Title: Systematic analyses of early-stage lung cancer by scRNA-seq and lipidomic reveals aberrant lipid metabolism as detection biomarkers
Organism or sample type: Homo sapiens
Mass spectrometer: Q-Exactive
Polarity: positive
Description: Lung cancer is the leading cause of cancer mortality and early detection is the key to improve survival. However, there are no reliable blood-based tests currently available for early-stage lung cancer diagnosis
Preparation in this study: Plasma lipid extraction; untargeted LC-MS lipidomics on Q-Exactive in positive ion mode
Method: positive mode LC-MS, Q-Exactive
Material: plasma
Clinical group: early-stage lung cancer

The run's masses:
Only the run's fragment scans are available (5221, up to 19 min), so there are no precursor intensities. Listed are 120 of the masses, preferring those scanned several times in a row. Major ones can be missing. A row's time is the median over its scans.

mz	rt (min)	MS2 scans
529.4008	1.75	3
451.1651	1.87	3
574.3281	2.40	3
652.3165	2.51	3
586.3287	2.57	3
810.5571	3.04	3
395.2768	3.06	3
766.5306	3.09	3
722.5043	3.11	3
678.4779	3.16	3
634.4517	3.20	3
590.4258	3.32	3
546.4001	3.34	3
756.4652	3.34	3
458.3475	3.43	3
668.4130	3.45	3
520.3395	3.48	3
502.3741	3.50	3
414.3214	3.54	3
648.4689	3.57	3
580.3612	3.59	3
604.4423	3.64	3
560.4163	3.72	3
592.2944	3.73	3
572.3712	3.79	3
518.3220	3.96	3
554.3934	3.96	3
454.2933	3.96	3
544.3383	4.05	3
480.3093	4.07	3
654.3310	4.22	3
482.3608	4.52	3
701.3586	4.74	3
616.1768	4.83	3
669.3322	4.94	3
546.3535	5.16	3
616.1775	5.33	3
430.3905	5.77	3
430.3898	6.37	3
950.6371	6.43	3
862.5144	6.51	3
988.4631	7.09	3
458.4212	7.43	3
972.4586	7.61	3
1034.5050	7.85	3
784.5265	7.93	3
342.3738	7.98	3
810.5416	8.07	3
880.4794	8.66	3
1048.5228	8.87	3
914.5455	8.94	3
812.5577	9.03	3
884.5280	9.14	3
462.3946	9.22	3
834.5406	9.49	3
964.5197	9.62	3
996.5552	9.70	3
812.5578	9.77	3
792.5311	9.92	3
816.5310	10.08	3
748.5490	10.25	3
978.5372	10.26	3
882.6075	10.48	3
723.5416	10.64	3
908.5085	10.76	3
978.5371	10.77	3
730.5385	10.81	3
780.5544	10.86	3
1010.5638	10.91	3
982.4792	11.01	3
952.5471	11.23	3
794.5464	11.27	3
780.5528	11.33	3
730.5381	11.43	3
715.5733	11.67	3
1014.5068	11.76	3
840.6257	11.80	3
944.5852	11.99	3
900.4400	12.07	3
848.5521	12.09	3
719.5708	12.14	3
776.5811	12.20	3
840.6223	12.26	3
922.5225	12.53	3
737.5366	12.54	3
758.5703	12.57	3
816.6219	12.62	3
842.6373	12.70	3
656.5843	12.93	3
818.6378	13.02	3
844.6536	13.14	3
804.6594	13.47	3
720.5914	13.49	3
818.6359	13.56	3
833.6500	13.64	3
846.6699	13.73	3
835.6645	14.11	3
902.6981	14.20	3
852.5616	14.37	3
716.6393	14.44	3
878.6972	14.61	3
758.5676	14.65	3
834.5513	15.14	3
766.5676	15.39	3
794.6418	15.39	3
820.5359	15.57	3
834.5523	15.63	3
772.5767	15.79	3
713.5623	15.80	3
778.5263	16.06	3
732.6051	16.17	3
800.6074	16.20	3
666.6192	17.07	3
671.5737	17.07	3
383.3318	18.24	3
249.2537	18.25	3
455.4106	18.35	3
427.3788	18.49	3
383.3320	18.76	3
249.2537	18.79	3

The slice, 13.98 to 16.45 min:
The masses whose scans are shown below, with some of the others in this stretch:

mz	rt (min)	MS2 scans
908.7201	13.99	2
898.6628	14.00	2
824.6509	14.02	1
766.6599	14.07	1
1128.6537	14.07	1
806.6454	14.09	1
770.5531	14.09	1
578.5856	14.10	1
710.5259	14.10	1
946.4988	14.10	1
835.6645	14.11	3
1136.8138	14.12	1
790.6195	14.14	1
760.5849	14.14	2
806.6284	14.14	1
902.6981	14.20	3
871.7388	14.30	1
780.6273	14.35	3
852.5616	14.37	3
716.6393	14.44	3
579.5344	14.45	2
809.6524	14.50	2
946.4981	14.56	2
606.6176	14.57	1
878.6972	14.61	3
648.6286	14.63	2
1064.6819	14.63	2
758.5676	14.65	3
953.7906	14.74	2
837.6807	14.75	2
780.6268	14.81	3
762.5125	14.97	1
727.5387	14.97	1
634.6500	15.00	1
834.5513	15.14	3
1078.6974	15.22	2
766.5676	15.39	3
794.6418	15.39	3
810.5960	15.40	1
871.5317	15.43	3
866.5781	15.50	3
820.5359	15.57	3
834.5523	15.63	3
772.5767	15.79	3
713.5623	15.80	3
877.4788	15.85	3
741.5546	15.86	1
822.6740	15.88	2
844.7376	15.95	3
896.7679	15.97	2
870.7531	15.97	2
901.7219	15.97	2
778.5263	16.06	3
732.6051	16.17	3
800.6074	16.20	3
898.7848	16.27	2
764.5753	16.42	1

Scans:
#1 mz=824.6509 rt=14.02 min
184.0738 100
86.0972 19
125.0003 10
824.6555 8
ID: Level 3: PC O-40:4 | C48H90NO7P | [M+H]+.
Peak formulas, by exact mass:
824.6555 = C48H91NO7P+ (precursor)
125.0003 = C2H6O4P+
86.0972 = C5H12N+

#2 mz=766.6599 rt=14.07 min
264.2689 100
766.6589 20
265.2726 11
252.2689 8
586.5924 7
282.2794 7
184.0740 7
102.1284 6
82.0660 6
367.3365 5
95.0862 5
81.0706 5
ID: A weak lead: HexCer 40:1;O2, C46H89NO8, [M+H-H2O]+.
Peak formulas, by exact mass:
766.6589 = C46H88NO7+ (precursor)
586.5924 = C40H76NO+
367.3365 = C27H43+
282.2794 = C18H36NO+
264.2689 = C18H34N+
252.2689 = C17H34N+
102.1284 = C6H16N+
95.0862 = C7H11+
82.0660 = C5H8N+
81.0706 = C6H9+

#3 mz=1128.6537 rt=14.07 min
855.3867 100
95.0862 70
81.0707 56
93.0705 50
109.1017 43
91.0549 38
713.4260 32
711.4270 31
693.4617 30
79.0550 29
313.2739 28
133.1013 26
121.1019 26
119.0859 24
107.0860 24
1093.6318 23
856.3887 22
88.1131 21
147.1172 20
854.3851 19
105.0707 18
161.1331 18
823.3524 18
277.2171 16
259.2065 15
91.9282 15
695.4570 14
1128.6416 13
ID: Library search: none. No confident formula. Low-mass fragments fit 161.1331 C12H17+, 147.1172 C11H15+, 121.1019 C9H13+, 119.0859 C9H11+, 109.1017 C8H13+, 107.0860 C8H11+, 105.0707 C8H9+, 95.0862 C7H11+, 93.0705 C7H9+, 91.0549 C7H7+, 88.1131 C5H14N+, 81.0707 C6H9+, 79.0550 C6H7+.

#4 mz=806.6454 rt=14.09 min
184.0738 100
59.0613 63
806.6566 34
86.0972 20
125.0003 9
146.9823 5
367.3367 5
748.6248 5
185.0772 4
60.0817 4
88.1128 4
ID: Comes out with scan 1, and together they fit one molecule, C48H90NO7P, as [M+H]+ there and [M+H-H2O]+ here. From this scan alone: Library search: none. No confident formula. Low-mass fragments fit 86.0972 C5H12N+, 59.0613 C2H7N2+.

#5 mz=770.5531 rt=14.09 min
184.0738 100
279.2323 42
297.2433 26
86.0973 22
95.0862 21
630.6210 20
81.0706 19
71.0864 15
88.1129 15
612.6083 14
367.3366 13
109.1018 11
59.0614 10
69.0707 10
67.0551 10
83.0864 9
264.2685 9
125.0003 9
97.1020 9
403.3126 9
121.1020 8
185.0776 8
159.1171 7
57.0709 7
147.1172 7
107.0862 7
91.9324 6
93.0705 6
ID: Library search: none. No confident formula. Low-mass fragments fit 121.1020 C9H13+, 109.1018 C8H13+, 107.0862 C8H11+, 97.1020 C7H13+, 95.0862 C7H11+, 93.0705 C7H9+, 88.1129 C5H14N+, 86.0973 C5H12N+, 83.0864 C6H11+, 81.0706 C6H9+, 71.0864 C5H11+, 69.0707 C5H9+, 67.0551 C5H7+, 59.0614 C2H7N2+, 57.0709 C4H9+.

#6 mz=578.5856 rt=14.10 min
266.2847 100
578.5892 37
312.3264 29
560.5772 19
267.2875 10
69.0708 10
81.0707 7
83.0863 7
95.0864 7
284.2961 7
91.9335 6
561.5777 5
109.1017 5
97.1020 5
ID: Ion formula C38H76NO2+; adduct and structure open.
Peak formulas, by exact mass:
578.5892 = C38H76NO2+ (precursor)
560.5772 = C38H74NO+ (H2O lost)
312.3264 = C20H42NO+
284.2961 = C18H38NO+
266.2847 = C18H36N+
109.1017 = C8H13+
97.1020 = C7H13+
95.0864 = C7H11+
83.0863 = C6H11+
81.0707 = C6H9+
69.0708 = C5H9+

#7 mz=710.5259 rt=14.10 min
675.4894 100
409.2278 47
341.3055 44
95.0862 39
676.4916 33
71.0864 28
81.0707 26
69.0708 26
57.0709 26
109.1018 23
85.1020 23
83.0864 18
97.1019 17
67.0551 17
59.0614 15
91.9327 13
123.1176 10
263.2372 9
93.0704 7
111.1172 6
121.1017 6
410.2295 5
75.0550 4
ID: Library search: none. No confident formula. Mass differences fit H2O + NH3 to 675.4894. Low-mass fragments fit 123.1176 C9H15+, 121.1017 C9H13+, 111.1172 C8H15+, 109.1018 C8H13+, 97.1019 C7H13+, 95.0862 C7H11+, 93.0704 C7H9+, 85.1020 C6H13+, 83.0864 C6H11+, 81.0707 C6H9+, 71.0864 C5H11+, 69.0708 C5H9+, 67.0551 C5H7+, 59.0614 C2H7N2+, 57.0709 C4H9+.

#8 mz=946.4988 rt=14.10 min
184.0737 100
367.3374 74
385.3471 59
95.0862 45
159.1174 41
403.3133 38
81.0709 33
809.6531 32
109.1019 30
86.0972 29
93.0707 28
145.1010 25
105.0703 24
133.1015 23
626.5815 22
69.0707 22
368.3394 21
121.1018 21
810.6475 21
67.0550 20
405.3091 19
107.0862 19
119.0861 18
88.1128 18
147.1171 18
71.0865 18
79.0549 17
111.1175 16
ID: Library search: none. No confident formula. Low-mass fragments fit 159.1174 C12H15+, 121.1018 C9H13+, 119.0861 C9H11+, 111.1175 C8H15+, 109.1019 C8H13+, 107.0862 C8H11+, 105.0703 C8H9+, 95.0862 C7H11+, 93.0707 C7H9+, 88.1128 C5H14N+, 86.0972 C5H12N+, 81.0709 C6H9+, 79.0549 C6H7+, 71.0865 C5H11+, 69.0707 C5H9+, 67.0550 C5H7+.

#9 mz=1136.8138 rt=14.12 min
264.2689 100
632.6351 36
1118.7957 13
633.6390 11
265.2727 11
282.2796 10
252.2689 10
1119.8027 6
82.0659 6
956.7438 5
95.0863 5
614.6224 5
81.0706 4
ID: Likely formula C60H113NO18 ([M+H]+, ion C60H114NO18+). This scan alone may not settle the call.
Peak formulas, by exact mass:
1118.7957 = C60H112NO17+ (H2O lost)
956.7438 = C54H102NO12+
632.6351 = C42H82NO2+
282.2796 = C18H36NO+
264.2689 = C18H34N+
252.2689 = C17H34N+
95.0863 = C7H11+
82.0659 = C5H8N+
81.0706 = C6H9+
Structure candidates for C60H113NO18 [M+H]+, most likely first:
CCCCCCCCCCCCCC=CC(O)C(COC1OC(CO)C(OC2OC(CO)C(OC3OC(CO)C(O)C(O)C3O)C(O)C2O)C(O)C1O)NC(=O)CCCCCCCCCCCCCCCCCCCCCCC 0.20
CCCCCCCCCCCCCC=CC(O)C(COC1OC(CO)C(O)C(OC2OC(CO)C(O)C(O)C2O)C1OC1OC(CO)C(O)C(O)C1O)NC(=O)CCCCCCCCCCCCCCCCCCCCCCC 0.10
CCCCCCCCCCCCCC=CC(O)C(COC1OC(COC2OC(CO)C(OC3OC(CO)C(O)C(O)C3O)C(O)C2O)C(O)C(O)C1O)NC(=O)CCCCCCCCCCCCCCCCCCCCCCC 0.08
iGb3Cer d18:1/24:0, CCCCCCCCCCCCCC=CC(O)C(COC1OC(CO)C(OC2OC(CO)C(O)C(OC3OC(CO)C(O)C(O)C3O)C2O)C(O)C1O)NC(=O)CCCCCCCCCCCCCCCCCCCCCCC 0.08
none of these 0.54

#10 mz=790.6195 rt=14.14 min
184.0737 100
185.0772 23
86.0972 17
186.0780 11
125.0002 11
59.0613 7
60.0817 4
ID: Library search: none. No confident formula. Low-mass fragments fit 86.0972 C5H12N+, 59.0613 C2H7N2+.

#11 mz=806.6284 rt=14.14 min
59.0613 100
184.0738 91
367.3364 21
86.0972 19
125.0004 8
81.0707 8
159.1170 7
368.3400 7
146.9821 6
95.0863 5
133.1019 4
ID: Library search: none. No confident formula. Low-mass fragments fit 95.0863 C7H11+, 86.0972 C5H12N+, 81.0707 C6H9+, 59.0613 C2H7N2+.

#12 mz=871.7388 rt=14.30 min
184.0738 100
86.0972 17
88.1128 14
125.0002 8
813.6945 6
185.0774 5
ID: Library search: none. No confident formula. Low-mass fragments fit 88.1128 C5H14N+, 86.0972 C5H12N+.

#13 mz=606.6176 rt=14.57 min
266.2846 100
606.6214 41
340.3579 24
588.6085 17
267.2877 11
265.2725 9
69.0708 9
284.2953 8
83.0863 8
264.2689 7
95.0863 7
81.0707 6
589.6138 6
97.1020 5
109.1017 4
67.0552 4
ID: Ion formula C40H80NO2+; adduct and structure open.
Peak formulas, by exact mass:
606.6214 = C40H80NO2+ (precursor)
588.6085 = C40H78NO+ (H2O lost)
340.3579 = C22H46NO+
284.2953 = C18H38NO+
266.2846 = C18H36N+
264.2689 = C18H34N+
109.1017 = C8H13+
97.1020 = C7H13+
95.0863 = C7H11+
83.0863 = C6H11+
81.0707 = C6H9+
69.0708 = C5H9+
67.0552 = C5H7+

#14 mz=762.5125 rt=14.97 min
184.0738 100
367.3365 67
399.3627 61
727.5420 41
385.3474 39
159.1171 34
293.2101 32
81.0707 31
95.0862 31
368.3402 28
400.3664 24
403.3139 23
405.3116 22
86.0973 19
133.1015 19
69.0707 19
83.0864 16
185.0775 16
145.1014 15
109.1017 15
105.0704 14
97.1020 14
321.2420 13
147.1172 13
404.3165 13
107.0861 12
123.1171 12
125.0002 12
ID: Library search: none. No confident formula. Low-mass fragments fit 133.1015 C10H13+, 109.1017 C8H13+, 107.0861 C8H11+, 105.0704 C8H9+, 97.1020 C7H13+, 95.0862 C7H11+, 86.0973 C5H12N+, 83.0864 C6H11+, 81.0707 C6H9+, 69.0707 C5H9+.

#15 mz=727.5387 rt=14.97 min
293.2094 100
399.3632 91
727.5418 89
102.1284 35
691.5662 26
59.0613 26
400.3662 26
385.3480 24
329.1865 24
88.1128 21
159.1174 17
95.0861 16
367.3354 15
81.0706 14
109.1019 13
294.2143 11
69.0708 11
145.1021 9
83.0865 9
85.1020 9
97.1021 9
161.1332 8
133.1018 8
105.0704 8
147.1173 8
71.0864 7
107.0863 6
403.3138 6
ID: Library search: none. No confident formula. Mass differences fit HCl to 691.5662. Low-mass fragments fit 161.1332 C12H17+, 159.1174 C12H15+, 147.1173 C11H15+, 145.1021 C11H13+, 133.1018 C10H13+, 109.1019 C8H13+, 107.0863 C8H11+, 105.0704 C8H9+, 102.1284 C6H16N+, 97.1021 C7H13+, 95.0861 C7H11+, 88.1128 C5H14N+, 85.1020 C6H13+, 83.0865 C6H11+, 81.0706 C6H9+, 71.0864 C5H11+, 69.0708 C5H9+, 59.0613 C2H7N2+.

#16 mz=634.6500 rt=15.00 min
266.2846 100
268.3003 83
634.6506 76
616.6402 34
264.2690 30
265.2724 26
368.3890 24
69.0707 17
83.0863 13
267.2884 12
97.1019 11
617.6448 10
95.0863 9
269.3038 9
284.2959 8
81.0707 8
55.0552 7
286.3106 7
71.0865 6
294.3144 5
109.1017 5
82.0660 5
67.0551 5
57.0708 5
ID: Ion formula C42H84NO2+; adduct and structure open.
Peak formulas, by exact mass:
634.6506 = C42H84NO2+ (precursor)
616.6402 = C42H82NO+ (H2O lost)
368.3890 = C24H50NO+
286.3106 = C18H40NO+
284.2959 = C18H38NO+
268.3003 = C18H38N+
266.2846 = C18H36N+
264.2690 = C18H34N+
109.1017 = C8H13+
97.1019 = C7H13+
95.0863 = C7H11+
83.0863 = C6H11+
82.0660 = C5H8N+
81.0707 = C6H9+
71.0865 = C5H11+
69.0707 = C5H9+
67.0551 = C5H7+
57.0708 = C4H9+
55.0552 = C4H7+

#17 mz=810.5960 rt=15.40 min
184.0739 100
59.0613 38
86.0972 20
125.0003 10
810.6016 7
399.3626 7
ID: Likely formula C46H84NO8P ([M+H]+, ion C46H85NO8P+).
Peak formulas, by exact mass:
810.6016 = C46H85NO8P+ (precursor)
399.3626 = C28H47O+
125.0003 = C2H6O4P+
86.0972 = C5H12N+

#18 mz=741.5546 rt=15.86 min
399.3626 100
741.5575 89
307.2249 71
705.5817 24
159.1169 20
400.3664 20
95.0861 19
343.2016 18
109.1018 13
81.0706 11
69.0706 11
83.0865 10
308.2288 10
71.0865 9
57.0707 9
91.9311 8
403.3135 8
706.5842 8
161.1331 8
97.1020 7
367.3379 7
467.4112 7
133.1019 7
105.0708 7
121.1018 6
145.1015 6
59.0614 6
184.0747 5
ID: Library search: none. No confident formula. Mass differences fit HCl to 705.5817. Low-mass fragments fit 161.1331 C12H17+, 133.1019 C10H13+, 121.1018 C9H13+, 109.1018 C8H13+, 105.0708 C8H9+, 97.1020 C7H13+, 95.0861 C7H11+, 83.0865 C6H11+, 81.0706 C6H9+, 71.0865 C5H11+, 69.0706 C5H9+, 59.0614 C2H7N2+, 57.0707 C4H9+.

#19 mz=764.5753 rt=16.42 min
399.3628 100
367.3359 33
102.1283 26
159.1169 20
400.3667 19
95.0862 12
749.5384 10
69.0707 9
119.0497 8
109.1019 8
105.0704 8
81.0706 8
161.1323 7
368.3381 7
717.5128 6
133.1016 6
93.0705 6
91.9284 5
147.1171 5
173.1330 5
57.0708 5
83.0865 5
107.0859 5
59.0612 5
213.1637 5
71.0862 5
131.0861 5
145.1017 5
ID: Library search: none. No confident formula. Low-mass fragments fit 133.1016 C10H13+, 109.1019 C8H13+, 107.0859 C8H11+, 105.0704 C8H9+, 102.1283 C6H16N+, 95.0862 C7H11+, 93.0705 C7H9+, 83.0865 C6H11+, 81.0706 C6H9+, 69.0707 C5H9+, 57.0708 C4H9+.

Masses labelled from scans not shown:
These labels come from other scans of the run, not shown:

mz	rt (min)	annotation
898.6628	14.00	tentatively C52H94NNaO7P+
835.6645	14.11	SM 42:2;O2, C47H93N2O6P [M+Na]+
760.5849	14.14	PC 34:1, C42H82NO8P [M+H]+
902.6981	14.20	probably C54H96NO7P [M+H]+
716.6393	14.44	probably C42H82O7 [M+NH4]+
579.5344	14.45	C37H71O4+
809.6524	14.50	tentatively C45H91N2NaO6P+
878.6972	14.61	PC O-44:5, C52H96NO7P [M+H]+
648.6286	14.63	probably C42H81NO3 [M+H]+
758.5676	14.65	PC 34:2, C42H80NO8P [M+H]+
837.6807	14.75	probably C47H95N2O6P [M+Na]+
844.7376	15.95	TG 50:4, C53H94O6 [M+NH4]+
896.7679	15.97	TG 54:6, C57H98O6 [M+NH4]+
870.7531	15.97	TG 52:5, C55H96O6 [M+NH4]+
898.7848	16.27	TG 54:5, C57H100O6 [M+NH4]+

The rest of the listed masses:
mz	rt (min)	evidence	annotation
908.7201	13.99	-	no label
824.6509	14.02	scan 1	PC O-40:4, C48H90NO7P [M+H]+
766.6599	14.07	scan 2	tentatively HexCer 40:1;O2, C46H89NO8 [M+H-H2O]+
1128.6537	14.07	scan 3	no label
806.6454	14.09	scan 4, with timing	probably [M+H-H2O]+ of the molecule that gives 824.6509 (PC O-40:4)
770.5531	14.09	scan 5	no label
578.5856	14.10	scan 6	C38H76NO2+
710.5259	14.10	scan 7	no label
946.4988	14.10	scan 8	no label
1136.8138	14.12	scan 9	probably C60H113NO18 [M+H]+
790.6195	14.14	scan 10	no label
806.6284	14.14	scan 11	no label
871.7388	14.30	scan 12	no label
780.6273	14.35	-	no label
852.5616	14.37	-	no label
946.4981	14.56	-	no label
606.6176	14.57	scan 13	C40H80NO2+
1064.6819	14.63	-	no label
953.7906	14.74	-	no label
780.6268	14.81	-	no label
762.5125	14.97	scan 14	no label
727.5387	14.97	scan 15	no label
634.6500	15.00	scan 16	C42H84NO2+
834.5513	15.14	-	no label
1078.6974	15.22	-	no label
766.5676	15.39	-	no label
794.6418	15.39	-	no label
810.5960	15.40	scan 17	probably C46H84NO8P [M+H]+
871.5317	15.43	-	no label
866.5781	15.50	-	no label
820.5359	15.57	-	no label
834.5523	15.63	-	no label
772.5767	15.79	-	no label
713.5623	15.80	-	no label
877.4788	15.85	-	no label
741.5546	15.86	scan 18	no label
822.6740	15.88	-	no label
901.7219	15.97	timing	probably [M+Na]+ of the molecule that gives 896.7679 (TG 54:6)
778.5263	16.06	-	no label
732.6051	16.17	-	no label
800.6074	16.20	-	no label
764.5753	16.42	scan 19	no label

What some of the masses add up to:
- At 14.02 min, 2 masses probably come from one molecule, PC O-40:4 (C48H90NO7P): 824.6509 [M+H]+ and 806.6454 [M+H-H2O]+.
- At 15.97 min, 2 masses probably come from one molecule, TG 54:6 (C57H98O6): 896.7679 [M+NH4]+ and 901.7219 [M+Na]+.